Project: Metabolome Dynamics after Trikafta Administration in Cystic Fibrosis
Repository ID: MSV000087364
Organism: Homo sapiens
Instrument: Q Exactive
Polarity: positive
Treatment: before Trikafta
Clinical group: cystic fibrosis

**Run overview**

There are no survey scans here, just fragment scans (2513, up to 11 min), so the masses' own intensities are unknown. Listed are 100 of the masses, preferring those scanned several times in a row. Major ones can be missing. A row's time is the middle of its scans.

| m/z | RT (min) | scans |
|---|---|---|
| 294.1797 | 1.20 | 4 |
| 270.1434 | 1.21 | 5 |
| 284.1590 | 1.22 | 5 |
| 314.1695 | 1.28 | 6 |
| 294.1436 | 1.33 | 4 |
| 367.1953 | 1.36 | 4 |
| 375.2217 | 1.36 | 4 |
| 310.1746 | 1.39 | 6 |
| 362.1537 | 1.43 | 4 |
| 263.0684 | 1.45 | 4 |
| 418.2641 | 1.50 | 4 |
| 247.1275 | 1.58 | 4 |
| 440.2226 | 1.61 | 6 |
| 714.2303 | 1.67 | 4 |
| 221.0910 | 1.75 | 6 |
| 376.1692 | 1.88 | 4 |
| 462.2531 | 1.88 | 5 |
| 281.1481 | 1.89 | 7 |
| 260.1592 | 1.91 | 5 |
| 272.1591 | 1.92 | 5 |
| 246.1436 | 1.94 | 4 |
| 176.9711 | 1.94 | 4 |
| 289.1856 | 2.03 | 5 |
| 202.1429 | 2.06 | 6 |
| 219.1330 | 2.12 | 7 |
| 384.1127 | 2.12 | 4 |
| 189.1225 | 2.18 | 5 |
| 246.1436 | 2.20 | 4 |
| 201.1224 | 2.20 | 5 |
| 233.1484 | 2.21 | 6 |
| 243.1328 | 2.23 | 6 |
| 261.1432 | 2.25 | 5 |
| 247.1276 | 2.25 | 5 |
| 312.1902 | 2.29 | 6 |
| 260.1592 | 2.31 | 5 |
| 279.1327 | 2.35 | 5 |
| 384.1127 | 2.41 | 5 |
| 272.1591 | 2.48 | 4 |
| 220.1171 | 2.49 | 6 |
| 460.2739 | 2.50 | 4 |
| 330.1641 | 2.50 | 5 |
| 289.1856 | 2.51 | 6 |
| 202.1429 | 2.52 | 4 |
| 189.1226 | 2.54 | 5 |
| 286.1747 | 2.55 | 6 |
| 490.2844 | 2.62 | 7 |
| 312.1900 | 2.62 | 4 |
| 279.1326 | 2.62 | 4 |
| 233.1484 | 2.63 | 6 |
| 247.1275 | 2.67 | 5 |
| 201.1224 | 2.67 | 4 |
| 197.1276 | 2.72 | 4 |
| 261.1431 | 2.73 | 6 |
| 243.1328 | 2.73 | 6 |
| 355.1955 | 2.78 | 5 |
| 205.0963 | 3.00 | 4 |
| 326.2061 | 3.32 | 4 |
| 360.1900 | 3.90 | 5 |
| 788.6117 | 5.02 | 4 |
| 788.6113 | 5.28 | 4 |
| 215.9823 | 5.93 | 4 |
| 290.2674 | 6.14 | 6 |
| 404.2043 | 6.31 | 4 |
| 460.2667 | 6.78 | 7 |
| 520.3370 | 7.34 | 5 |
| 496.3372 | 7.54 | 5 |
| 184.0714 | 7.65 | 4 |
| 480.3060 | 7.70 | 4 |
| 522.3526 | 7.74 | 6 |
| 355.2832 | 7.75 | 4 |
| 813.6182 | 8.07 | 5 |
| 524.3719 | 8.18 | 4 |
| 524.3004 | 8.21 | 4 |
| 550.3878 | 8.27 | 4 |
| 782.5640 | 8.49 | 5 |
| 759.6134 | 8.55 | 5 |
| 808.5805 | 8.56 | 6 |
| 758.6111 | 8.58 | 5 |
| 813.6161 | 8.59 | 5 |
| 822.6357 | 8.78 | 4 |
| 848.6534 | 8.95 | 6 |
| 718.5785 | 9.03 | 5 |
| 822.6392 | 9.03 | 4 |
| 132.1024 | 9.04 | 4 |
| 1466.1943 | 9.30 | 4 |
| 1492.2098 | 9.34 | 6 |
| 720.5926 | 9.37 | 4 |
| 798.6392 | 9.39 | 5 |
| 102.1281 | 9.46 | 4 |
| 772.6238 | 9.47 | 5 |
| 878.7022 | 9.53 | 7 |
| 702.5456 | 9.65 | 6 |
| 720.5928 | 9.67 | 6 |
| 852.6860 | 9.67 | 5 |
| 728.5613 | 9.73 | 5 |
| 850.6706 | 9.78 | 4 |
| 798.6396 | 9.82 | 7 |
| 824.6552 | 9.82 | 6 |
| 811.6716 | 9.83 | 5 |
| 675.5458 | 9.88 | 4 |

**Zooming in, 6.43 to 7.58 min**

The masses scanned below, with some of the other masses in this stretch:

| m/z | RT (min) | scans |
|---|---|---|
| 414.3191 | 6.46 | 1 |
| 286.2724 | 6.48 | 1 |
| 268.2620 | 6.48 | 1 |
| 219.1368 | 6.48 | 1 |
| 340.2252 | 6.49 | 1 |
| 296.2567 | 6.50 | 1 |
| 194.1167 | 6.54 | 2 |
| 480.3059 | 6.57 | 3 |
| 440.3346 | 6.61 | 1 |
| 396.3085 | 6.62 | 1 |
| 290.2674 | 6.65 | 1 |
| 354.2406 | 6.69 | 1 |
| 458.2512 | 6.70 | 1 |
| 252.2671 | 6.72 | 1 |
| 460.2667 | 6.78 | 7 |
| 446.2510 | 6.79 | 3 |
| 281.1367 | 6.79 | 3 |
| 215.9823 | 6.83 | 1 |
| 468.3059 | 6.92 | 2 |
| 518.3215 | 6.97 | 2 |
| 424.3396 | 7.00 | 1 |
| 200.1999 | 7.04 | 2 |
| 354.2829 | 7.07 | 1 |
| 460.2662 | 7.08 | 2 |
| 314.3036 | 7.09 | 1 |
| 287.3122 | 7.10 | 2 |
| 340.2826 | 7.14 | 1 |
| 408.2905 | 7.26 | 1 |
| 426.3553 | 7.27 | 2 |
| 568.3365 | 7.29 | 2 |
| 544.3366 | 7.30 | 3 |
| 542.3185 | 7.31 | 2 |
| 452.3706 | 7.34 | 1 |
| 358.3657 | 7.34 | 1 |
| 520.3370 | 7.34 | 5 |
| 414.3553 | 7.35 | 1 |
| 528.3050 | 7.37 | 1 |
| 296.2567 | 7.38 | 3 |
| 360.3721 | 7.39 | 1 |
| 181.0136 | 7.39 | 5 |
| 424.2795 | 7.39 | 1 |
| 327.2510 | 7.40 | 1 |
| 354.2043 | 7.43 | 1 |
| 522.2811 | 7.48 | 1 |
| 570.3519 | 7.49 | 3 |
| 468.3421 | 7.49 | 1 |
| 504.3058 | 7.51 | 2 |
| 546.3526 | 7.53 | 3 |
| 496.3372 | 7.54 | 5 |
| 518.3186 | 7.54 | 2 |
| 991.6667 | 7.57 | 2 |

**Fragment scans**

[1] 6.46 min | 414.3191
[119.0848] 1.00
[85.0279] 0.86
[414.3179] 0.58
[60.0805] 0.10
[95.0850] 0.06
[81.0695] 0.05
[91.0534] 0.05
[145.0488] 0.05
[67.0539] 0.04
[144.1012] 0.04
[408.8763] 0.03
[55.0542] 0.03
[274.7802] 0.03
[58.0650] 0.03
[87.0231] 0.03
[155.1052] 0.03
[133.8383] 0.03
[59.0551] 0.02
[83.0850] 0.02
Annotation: Fragments are those of a acylcarnitine. Mass fits CAR 16:1;O, C23H43NO5, as [M+H]+.
Peaks:
- 414.3179 = precursor
- 145.0488 = C6H9O4+
- 119.0848 = C9H11+
- 95.0850 = C7H11+
- 91.0534 = C7H7+
- 85.0279 = C4H5O2+
- 81.0695 = C6H9+
- 60.0805 = C3H10N+

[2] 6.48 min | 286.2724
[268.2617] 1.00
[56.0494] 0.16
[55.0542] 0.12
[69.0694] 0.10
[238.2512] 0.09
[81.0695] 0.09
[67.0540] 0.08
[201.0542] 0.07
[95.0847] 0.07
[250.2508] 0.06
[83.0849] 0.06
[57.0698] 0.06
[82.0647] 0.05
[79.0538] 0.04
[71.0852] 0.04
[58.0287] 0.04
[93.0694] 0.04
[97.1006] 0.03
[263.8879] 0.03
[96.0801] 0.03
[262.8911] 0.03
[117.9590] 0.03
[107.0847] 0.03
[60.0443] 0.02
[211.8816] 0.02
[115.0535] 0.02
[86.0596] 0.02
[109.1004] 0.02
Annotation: Ion C17H36NO2+, likely [M+H]+ of C17H35NO2; structure open. (p = 0.94). Likely class: Organooxygen compounds.
Peaks:
- 268.2617 = C17H34NO+
- 250.2508 = C17H32N+
- 238.2512 = C16H32N+
- 95.0847 = C7H11+
- 83.0849 = C6H11+
- 82.0647 = C5H8N+
- 81.0695 = C6H9+
- 79.0538 = C6H7+
- 69.0694 = C5H9+
- 67.0540 = C5H7+
- 57.0698 = C4H9+
- 56.0494 = C3H6N+
- 55.0542 = C4H7+

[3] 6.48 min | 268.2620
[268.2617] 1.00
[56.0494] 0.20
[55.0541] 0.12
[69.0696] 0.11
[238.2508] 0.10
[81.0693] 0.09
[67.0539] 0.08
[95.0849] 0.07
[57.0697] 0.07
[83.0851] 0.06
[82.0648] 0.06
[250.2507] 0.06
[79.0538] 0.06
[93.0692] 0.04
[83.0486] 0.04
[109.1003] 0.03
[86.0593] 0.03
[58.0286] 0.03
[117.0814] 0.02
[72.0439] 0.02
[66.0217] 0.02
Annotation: Appears at about the same time as scan 2, and together they fit one molecule, C17H35NO2, as [M+H]+ there and [M+H-H2O]+ here. That would make the ion C17H34NO+.
Peaks:
- 268.2617 = precursor
- 250.2507 = C17H32N+
- 238.2508 = C16H32N+
- 109.1003 = C8H13+
- 95.0849 = C7H11+
- 93.0692 = C7H9+
- 86.0593 = C4H8NO+
- 83.0851 = C6H11+
- 83.0486 = C5H7O+
- 82.0648 = C5H8N+
- 81.0693 = C6H9+
- 79.0538 = C6H7+
- 72.0439 = C3H6NO+
- 69.0696 = C5H9+
- 67.0539 = C5H7+
- 58.0286 = C2H4NO+
- 57.0697 = C4H9+
- 56.0494 = C3H6N+
- 55.0541 = C4H7+

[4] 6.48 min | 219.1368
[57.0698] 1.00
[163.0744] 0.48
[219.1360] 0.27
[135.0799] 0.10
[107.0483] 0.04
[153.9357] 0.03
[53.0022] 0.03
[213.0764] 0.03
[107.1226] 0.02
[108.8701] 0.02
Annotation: Ion formula C14H19O2+; adduct and structure open. (p = 0.99).
Peaks:
- 219.1360 = precursor
- 163.0744 = C10H11O2+
- 135.0799 = C9H11O+
- 57.0698 = C4H9+

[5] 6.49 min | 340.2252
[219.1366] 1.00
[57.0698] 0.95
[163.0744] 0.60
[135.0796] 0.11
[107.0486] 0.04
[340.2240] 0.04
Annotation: Ion formula C22H30NO2+; adduct and structure open. (p = 0.98).
Peaks:
- 340.2240 = precursor
- 219.1366 = C14H19O2+
- 163.0744 = C10H11O2+
- 135.0796 = C9H11O+
- 107.0486 = C7H7O+
- 57.0698 = C4H9+

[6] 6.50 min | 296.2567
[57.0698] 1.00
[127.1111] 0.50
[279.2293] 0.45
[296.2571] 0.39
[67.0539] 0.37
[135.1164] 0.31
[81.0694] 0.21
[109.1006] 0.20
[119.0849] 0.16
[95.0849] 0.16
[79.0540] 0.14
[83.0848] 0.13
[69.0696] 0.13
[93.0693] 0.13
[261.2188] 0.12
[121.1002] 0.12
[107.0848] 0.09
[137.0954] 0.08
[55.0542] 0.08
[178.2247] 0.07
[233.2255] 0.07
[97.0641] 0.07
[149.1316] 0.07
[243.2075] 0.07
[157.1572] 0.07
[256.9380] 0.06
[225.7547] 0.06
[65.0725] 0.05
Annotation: Ion formula C18H34NO2+; adduct and structure open. (p = 0.99).
Peaks:
- 296.2571 = precursor
- 279.2293 = C18H31O2+
- 261.2188 = C18H29O+
- 233.2255 = C17H29+
- 157.1572 = C10H21O+
- 149.1316 = C11H17+
- 137.0954 = C9H13O+
- 135.1164 = C10H15+
- 127.1111 = C8H15O+
- 121.1002 = C9H13+
- 119.0849 = C9H11+
- 109.1006 = C8H13+
- 107.0848 = C8H11+
- 97.0641 = C6H9O+
- 95.0849 = C7H11+
- 93.0693 = C7H9+
- 83.0848 = C6H11+
- 81.0694 = C6H9+
- 79.0540 = C6H7+
- 69.0696 = C5H9+
- 67.0539 = C5H7+
- 57.0698 = C4H9+
- 55.0542 = C4H7+

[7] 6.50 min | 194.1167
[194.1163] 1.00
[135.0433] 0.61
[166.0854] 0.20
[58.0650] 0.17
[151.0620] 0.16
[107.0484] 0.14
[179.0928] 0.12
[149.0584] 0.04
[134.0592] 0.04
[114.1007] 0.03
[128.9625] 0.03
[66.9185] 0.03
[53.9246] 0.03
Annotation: Ion formula C11H16NO2+; adduct and structure open. (p = 1.00).
Possible structures (probability):
- Ethyl 4-(dimethylamino)benzoate, CCOC(=O)c1ccc(N(C)C)cc1 as [M+H]+ 0.23
- 2-ethoxy-4-[1-hydroxy-2-(methylamino)ethyl]phenol, CCOc1cc(C(O)CNC)ccc1O as [M+H-H2O]+ 0.07
- something else 0.70
Peaks:
- 194.1163 = precursor
- 179.0928 = C10H13NO2+•
- 166.0854 = C9H12NO2+
- 151.0620 = C8H9NO2+•
- 149.0584 = C9H9O2+
- 135.0433 = C8H7O2+
- 134.0592 = C8H8NO+
- 107.0484 = C7H7O+
- 58.0650 = C3H8N+

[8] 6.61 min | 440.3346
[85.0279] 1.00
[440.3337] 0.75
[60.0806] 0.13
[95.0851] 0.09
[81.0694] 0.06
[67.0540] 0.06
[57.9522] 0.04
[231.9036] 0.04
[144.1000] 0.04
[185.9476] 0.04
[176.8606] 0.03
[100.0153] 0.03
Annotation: Fragments are those of a acylcarnitine. Mass fits CAR 18:2;O, C25H45NO5, as [M+H]+.
Peaks:
- 440.3337 = precursor
- 95.0851 = C7H11+
- 85.0279 = C4H5O2+
- 81.0694 = C6H9+
- 67.0540 = C5H7+
- 60.0806 = C3H10N+

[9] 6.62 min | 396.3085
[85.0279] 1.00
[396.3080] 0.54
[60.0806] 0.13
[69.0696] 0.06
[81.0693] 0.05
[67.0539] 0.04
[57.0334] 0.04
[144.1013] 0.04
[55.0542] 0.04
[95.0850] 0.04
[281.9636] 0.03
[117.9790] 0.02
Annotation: Ion formula C23H42NO4+; adduct and structure open. (p = 1.00). Likely class: Fatty Acyls.
Peaks:
- 396.3080 = precursor
- 144.1013 = C7H14NO2+
- 85.0279 = C4H5O2+
- 81.0693 = C6H9+
- 69.0696 = C5H9+
- 67.0539 = C5H7+
- 60.0806 = C3H10N+
- 57.0334 = C3H5O+
- 55.0542 = C4H7+

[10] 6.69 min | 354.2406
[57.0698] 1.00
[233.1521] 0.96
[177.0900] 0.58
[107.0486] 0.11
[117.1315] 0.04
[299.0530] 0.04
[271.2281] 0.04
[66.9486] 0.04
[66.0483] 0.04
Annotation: Ion formula C23H32NO2+; adduct and structure open. (p = 0.96). Likely class: Benzene and substituted derivatives.
Peaks:
- 233.1521 = C15H21O2+
- 177.0900 = C11H13O2+
- 107.0486 = C7H7O+
- 57.0698 = C4H9+

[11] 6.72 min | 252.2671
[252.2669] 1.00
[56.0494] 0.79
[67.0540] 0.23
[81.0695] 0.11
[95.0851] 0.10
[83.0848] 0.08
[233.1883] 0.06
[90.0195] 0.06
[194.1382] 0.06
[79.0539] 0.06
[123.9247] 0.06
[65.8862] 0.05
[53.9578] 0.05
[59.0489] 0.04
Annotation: Ion formula C17H34N+; adduct and structure open. (p = 0.99).
Peaks:
- 252.2669 = precursor
- 95.0851 = C7H11+
- 83.0848 = C6H11+
- 81.0695 = C6H9+
- 79.0539 = C6H7+
- 67.0540 = C5H7+
- 56.0494 = C3H6N+

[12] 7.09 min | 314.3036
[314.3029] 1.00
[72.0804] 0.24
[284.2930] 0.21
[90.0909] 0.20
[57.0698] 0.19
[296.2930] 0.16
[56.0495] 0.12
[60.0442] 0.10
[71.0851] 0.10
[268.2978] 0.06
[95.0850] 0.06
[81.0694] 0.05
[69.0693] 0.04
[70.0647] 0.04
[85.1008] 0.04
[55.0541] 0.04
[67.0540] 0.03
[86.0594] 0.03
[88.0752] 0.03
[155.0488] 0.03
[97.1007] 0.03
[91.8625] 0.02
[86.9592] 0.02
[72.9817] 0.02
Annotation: Ion formula C19H40NO2+; adduct and structure open. (p = 1.00).
Peaks:
- 314.3029 = precursor
- 296.2930 = C19H38NO+
- 284.2930 = C18H38NO+
- 268.2978 = C18H38N+
- 97.1007 = C7H13+
- 95.0850 = C7H11+
- 90.0909 = C4H12NO+
- 88.0752 = C4H10NO+
- 86.0594 = C4H8NO+
- 85.1008 = C6H13+
- 81.0694 = C6H9+
- 72.0804 = C4H10N+
- 71.0851 = C5H11+
- 70.0647 = C4H8N+
- 69.0693 = C5H9+
- 67.0540 = C5H7+
- 60.0442 = C2H6NO+
- 57.0698 = C4H9+
- 56.0495 = C3H6N+
- 55.0541 = C4H7+

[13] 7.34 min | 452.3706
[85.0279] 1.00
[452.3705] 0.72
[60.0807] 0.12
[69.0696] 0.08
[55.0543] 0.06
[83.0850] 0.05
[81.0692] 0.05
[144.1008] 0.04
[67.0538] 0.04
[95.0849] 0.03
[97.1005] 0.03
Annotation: Ion formula C27H50NO4+; adduct and structure open. (p = 1.00). Likely class: Fatty Acyls.
Peaks:
- 452.3705 = precursor
- 144.1008 = C7H14NO2+
- 85.0279 = C4H5O2+
- 83.0850 = C6H11+
- 81.0692 = C6H9+
- 69.0696 = C5H9+
- 60.0807 = C3H10N+
- 55.0543 = C4H7+

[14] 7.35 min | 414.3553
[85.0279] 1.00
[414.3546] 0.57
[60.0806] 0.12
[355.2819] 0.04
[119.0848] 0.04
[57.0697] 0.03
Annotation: CAR 17:0, C24H47NO4, [M+H]+; acylcarnitine by its class-specific fragments.
Peaks:
- 414.3546 = precursor
- 355.2819 = C21H39O4+
- 85.0279 = C4H5O2+
- 60.0806 = C3H10N+

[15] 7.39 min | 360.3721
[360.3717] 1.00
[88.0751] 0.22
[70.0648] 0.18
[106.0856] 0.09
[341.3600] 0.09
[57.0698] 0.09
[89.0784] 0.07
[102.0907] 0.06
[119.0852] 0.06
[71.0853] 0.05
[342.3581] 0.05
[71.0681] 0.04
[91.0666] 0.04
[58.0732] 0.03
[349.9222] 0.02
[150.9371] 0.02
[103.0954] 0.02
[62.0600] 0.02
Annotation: Low-mass fragments fit 119.0852 C9H11+, 106.0856 C4H12NO2+, 88.0751 C4H10NO+, 71.0853 C5H11+, 70.0648 C4H8N+, 62.0600 C2H8NO+, 57.0698 C4H9+. Commonly read as 70.0648 (proline immonium), though other structures fit. Formula: undetermined. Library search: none.

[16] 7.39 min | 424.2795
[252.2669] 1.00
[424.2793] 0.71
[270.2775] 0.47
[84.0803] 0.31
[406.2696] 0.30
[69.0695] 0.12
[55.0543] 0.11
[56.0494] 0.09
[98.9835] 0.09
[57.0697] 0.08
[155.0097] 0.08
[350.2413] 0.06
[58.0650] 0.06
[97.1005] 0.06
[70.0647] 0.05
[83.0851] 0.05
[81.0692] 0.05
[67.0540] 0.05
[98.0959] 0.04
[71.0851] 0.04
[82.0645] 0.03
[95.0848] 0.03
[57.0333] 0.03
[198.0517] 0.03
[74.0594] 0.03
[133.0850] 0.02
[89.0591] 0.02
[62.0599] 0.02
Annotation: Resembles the [M+H]+ spectrum of LPE O-16:1 (m/z 438.2979); the precursor differs by -CH2. That gives C20H42NO6P ([M+H]+). Most simply one CH2 fewer (demethylated form or lower homolog), position undetermined. The scaffold is a hypothesis.
Peaks:
- 424.2793 = precursor
- 406.2696 = C20H41NO5P+
- 270.2775 = C17H36NO+
- 252.2669 = C17H34N+
- 198.0517 = C5H13NO5P+
- 155.0097 = C3H8O5P+
- 98.9835 = H4O4P+
- 98.0959 = C6H12N+
- 97.1005 = C7H13+
- 95.0848 = C7H11+
- 89.0591 = C4H9O2+
- 84.0803 = C5H10N+
- 83.0851 = C6H11+
- 81.0692 = C6H9+
- 71.0851 = C5H11+
- 70.0647 = C4H8N+
- 69.0695 = C5H9+
- 67.0540 = C5H7+

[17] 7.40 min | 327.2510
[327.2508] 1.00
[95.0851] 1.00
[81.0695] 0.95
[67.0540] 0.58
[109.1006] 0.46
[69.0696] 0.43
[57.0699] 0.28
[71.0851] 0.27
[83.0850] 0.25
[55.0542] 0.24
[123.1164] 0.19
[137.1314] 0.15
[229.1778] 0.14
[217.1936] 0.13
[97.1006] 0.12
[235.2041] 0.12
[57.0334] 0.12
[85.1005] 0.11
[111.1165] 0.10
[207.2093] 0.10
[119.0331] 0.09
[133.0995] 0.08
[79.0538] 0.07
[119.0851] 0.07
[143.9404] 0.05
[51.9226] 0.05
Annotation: Ion formula C19H35O4+; adduct and structure open. (p = 1.00).
Peaks:
- 327.2508 = precursor
- 235.2041 = C16H27O+
- 229.1778 = C13H25O3+
- 217.1936 = C16H25+
- 207.2093 = C15H27+
- 137.1314 = C10H17+
- 123.1164 = C9H15+
- 119.0851 = C9H11+
- 119.0331 = C4H7O4+
- 111.1165 = C8H15+
- 109.1006 = C8H13+
- 97.1006 = C7H13+
- 95.0851 = C7H11+
- 85.1005 = C6H13+
- 83.0850 = C6H11+
- 81.0695 = C6H9+
- 79.0538 = C6H7+
- 71.0851 = C5H11+
- 69.0696 = C5H9+
- 67.0540 = C5H7+
- 57.0699 = C4H9+
- 57.0334 = C3H5O+
- 55.0542 = C4H7+

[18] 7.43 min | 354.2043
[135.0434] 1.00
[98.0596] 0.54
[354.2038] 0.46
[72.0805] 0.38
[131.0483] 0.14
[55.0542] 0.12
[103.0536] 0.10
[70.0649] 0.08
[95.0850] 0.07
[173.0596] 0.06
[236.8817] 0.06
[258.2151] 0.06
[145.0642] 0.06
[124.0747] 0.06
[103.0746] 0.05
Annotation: Ion formula C22H28NO3+; adduct and structure open. (p = 1.00). Likely class: Benzodioxoles.
Peaks:
- 354.2038 = precursor
- 173.0596 = C11H9O2+
- 145.0642 = C10H9O+
- 135.0434 = C8H7O2+
- 131.0483 = C9H7O+
- 124.0747 = C7H10NO+
- 103.0746 = C5H11O2+
- 103.0536 = C8H7+
- 98.0596 = C5H8NO+
- 95.0850 = C7H11+
- 72.0805 = C4H10N+
- 70.0649 = C4H8N+
- 55.0542 = C4H7+

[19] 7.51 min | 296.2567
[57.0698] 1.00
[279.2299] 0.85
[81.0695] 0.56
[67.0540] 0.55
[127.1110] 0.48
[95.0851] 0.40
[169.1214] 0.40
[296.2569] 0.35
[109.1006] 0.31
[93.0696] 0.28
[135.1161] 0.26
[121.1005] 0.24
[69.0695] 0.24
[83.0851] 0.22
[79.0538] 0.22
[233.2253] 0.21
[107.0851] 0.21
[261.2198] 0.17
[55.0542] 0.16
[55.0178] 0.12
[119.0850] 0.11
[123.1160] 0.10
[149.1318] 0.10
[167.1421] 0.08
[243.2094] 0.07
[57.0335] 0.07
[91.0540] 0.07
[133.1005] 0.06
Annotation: Ion formula C18H34NO2+; adduct and structure open. (p = 0.99).
Peaks:
- 296.2569 = precursor
- 279.2299 = C18H31O2+
- 261.2198 = C18H29O+
- 243.2094 = C18H27+
- 233.2253 = C17H29+
- 169.1214 = C10H17O2+
- 167.1421 = C11H19O+
- 149.1318 = C11H17+
- 135.1161 = C10H15+
- 133.1005 = C10H13+
- 127.1110 = C8H15O+
- 123.1160 = C9H15+
- 121.1005 = C9H13+
- 119.0850 = C9H11+
- 109.1006 = C8H13+
- 107.0851 = C8H11+
- 95.0851 = C7H11+
- 93.0696 = C7H9+
- 91.0540 = C7H7+
- 83.0851 = C6H11+
- 81.0695 = C6H9+
- 79.0538 = C6H7+
- 69.0695 = C5H9+
- 67.0540 = C5H7+
- 57.0698 = C4H9+
- 57.0335 = C3H5O+
- 55.0542 = C4H7+
- 55.0178 = C3H3O+

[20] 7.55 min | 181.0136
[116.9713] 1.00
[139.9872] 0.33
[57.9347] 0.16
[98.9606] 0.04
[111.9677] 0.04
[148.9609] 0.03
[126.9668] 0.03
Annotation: Likely inorganic or metal-containing ion. (p = 0.80)

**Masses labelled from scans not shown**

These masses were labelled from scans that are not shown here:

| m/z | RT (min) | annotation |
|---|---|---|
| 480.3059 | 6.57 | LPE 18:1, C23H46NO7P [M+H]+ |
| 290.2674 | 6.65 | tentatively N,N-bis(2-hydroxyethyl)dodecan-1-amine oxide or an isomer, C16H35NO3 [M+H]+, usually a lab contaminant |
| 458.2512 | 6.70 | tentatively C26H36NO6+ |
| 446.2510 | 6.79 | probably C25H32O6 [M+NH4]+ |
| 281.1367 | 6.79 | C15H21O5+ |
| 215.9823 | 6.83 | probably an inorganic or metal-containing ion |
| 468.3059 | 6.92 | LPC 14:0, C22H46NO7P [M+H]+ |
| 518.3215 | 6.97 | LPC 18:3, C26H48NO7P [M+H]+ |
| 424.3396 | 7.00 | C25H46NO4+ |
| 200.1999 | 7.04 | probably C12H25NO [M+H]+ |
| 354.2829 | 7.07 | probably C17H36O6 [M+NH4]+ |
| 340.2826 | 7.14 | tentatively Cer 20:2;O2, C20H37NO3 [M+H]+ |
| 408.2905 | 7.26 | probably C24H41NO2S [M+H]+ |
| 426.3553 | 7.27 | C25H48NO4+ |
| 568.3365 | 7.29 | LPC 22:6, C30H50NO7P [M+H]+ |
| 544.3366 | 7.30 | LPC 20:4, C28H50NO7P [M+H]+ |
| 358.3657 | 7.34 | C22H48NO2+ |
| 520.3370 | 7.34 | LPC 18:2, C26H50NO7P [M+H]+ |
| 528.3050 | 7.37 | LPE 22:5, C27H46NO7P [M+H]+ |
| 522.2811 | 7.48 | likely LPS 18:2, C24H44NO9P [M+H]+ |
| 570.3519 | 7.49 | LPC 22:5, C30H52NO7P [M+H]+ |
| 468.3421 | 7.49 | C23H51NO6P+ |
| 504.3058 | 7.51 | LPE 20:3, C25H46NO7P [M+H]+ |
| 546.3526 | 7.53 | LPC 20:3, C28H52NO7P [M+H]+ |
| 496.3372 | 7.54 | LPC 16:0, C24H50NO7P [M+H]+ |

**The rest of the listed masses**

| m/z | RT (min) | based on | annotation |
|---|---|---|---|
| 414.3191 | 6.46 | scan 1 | CAR 16:1;O, C23H43NO5 [M+H]+ |
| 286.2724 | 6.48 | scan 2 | probably C17H35NO2 [M+H]+ |
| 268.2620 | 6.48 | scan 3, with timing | probably [M+H-H2O]+ of the molecule that gives 286.2724 (C17H35NO2) |
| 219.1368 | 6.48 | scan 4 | C14H19O2+ |
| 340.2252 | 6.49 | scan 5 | C22H30NO2+ |
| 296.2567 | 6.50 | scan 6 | C18H34NO2+ |
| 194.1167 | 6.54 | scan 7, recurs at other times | C11H16NO2+ (perhaps background, or a peak's tail) |
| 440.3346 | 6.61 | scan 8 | CAR 18:2;O, C25H45NO5 [M+H]+ |
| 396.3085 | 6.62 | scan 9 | C23H42NO4+ |
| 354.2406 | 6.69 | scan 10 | C23H32NO2+ |
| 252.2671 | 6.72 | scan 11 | C17H34N+ |
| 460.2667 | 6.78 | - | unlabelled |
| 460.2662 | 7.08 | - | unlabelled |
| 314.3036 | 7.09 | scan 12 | C19H40NO2+ |
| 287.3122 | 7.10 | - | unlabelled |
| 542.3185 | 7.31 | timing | probably [M+Na]+ of the molecule that gives 520.3370 (LPC 18:2) |
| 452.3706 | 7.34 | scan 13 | C27H50NO4+ |
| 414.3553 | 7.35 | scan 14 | CAR 17:0, C24H47NO4 [M+H]+ |
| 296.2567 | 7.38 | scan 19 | C18H34NO2+ |
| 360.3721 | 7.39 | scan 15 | unlabelled |
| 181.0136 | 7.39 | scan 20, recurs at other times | probably an inorganic or metal-containing ion (perhaps background, or a peak's tail) |
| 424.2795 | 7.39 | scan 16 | probably C20H42NO6P [M+H]+ |
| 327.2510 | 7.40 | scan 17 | C19H35O4+ |
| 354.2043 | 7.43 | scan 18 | C22H28NO3+ |
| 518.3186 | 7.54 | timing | probably [M+Na]+ of the molecule that gives 496.3372 (LPC 16:0) |
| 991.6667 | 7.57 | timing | probably [2M+H]+ of the molecule that gives 496.3372 (LPC 16:0) |

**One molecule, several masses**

- At 6.48 min, 2 masses probably come from one molecule, C17H35NO2: 286.2724 [M+H]+ and 268.2620 [M+H-H2O]+.
- At 7.34 min, 2 masses probably come from one molecule, LPC 18:2 (C26H50NO7P): 520.3370 [M+H]+ and 542.3185 [M+Na]+.
- At 7.54 min, 3 masses probably come from one molecule, LPC 16:0 (C24H50NO7P): 496.3372 [M+H]+, 518.3186 [M+Na]+ and 991.6667 [2M+H]+.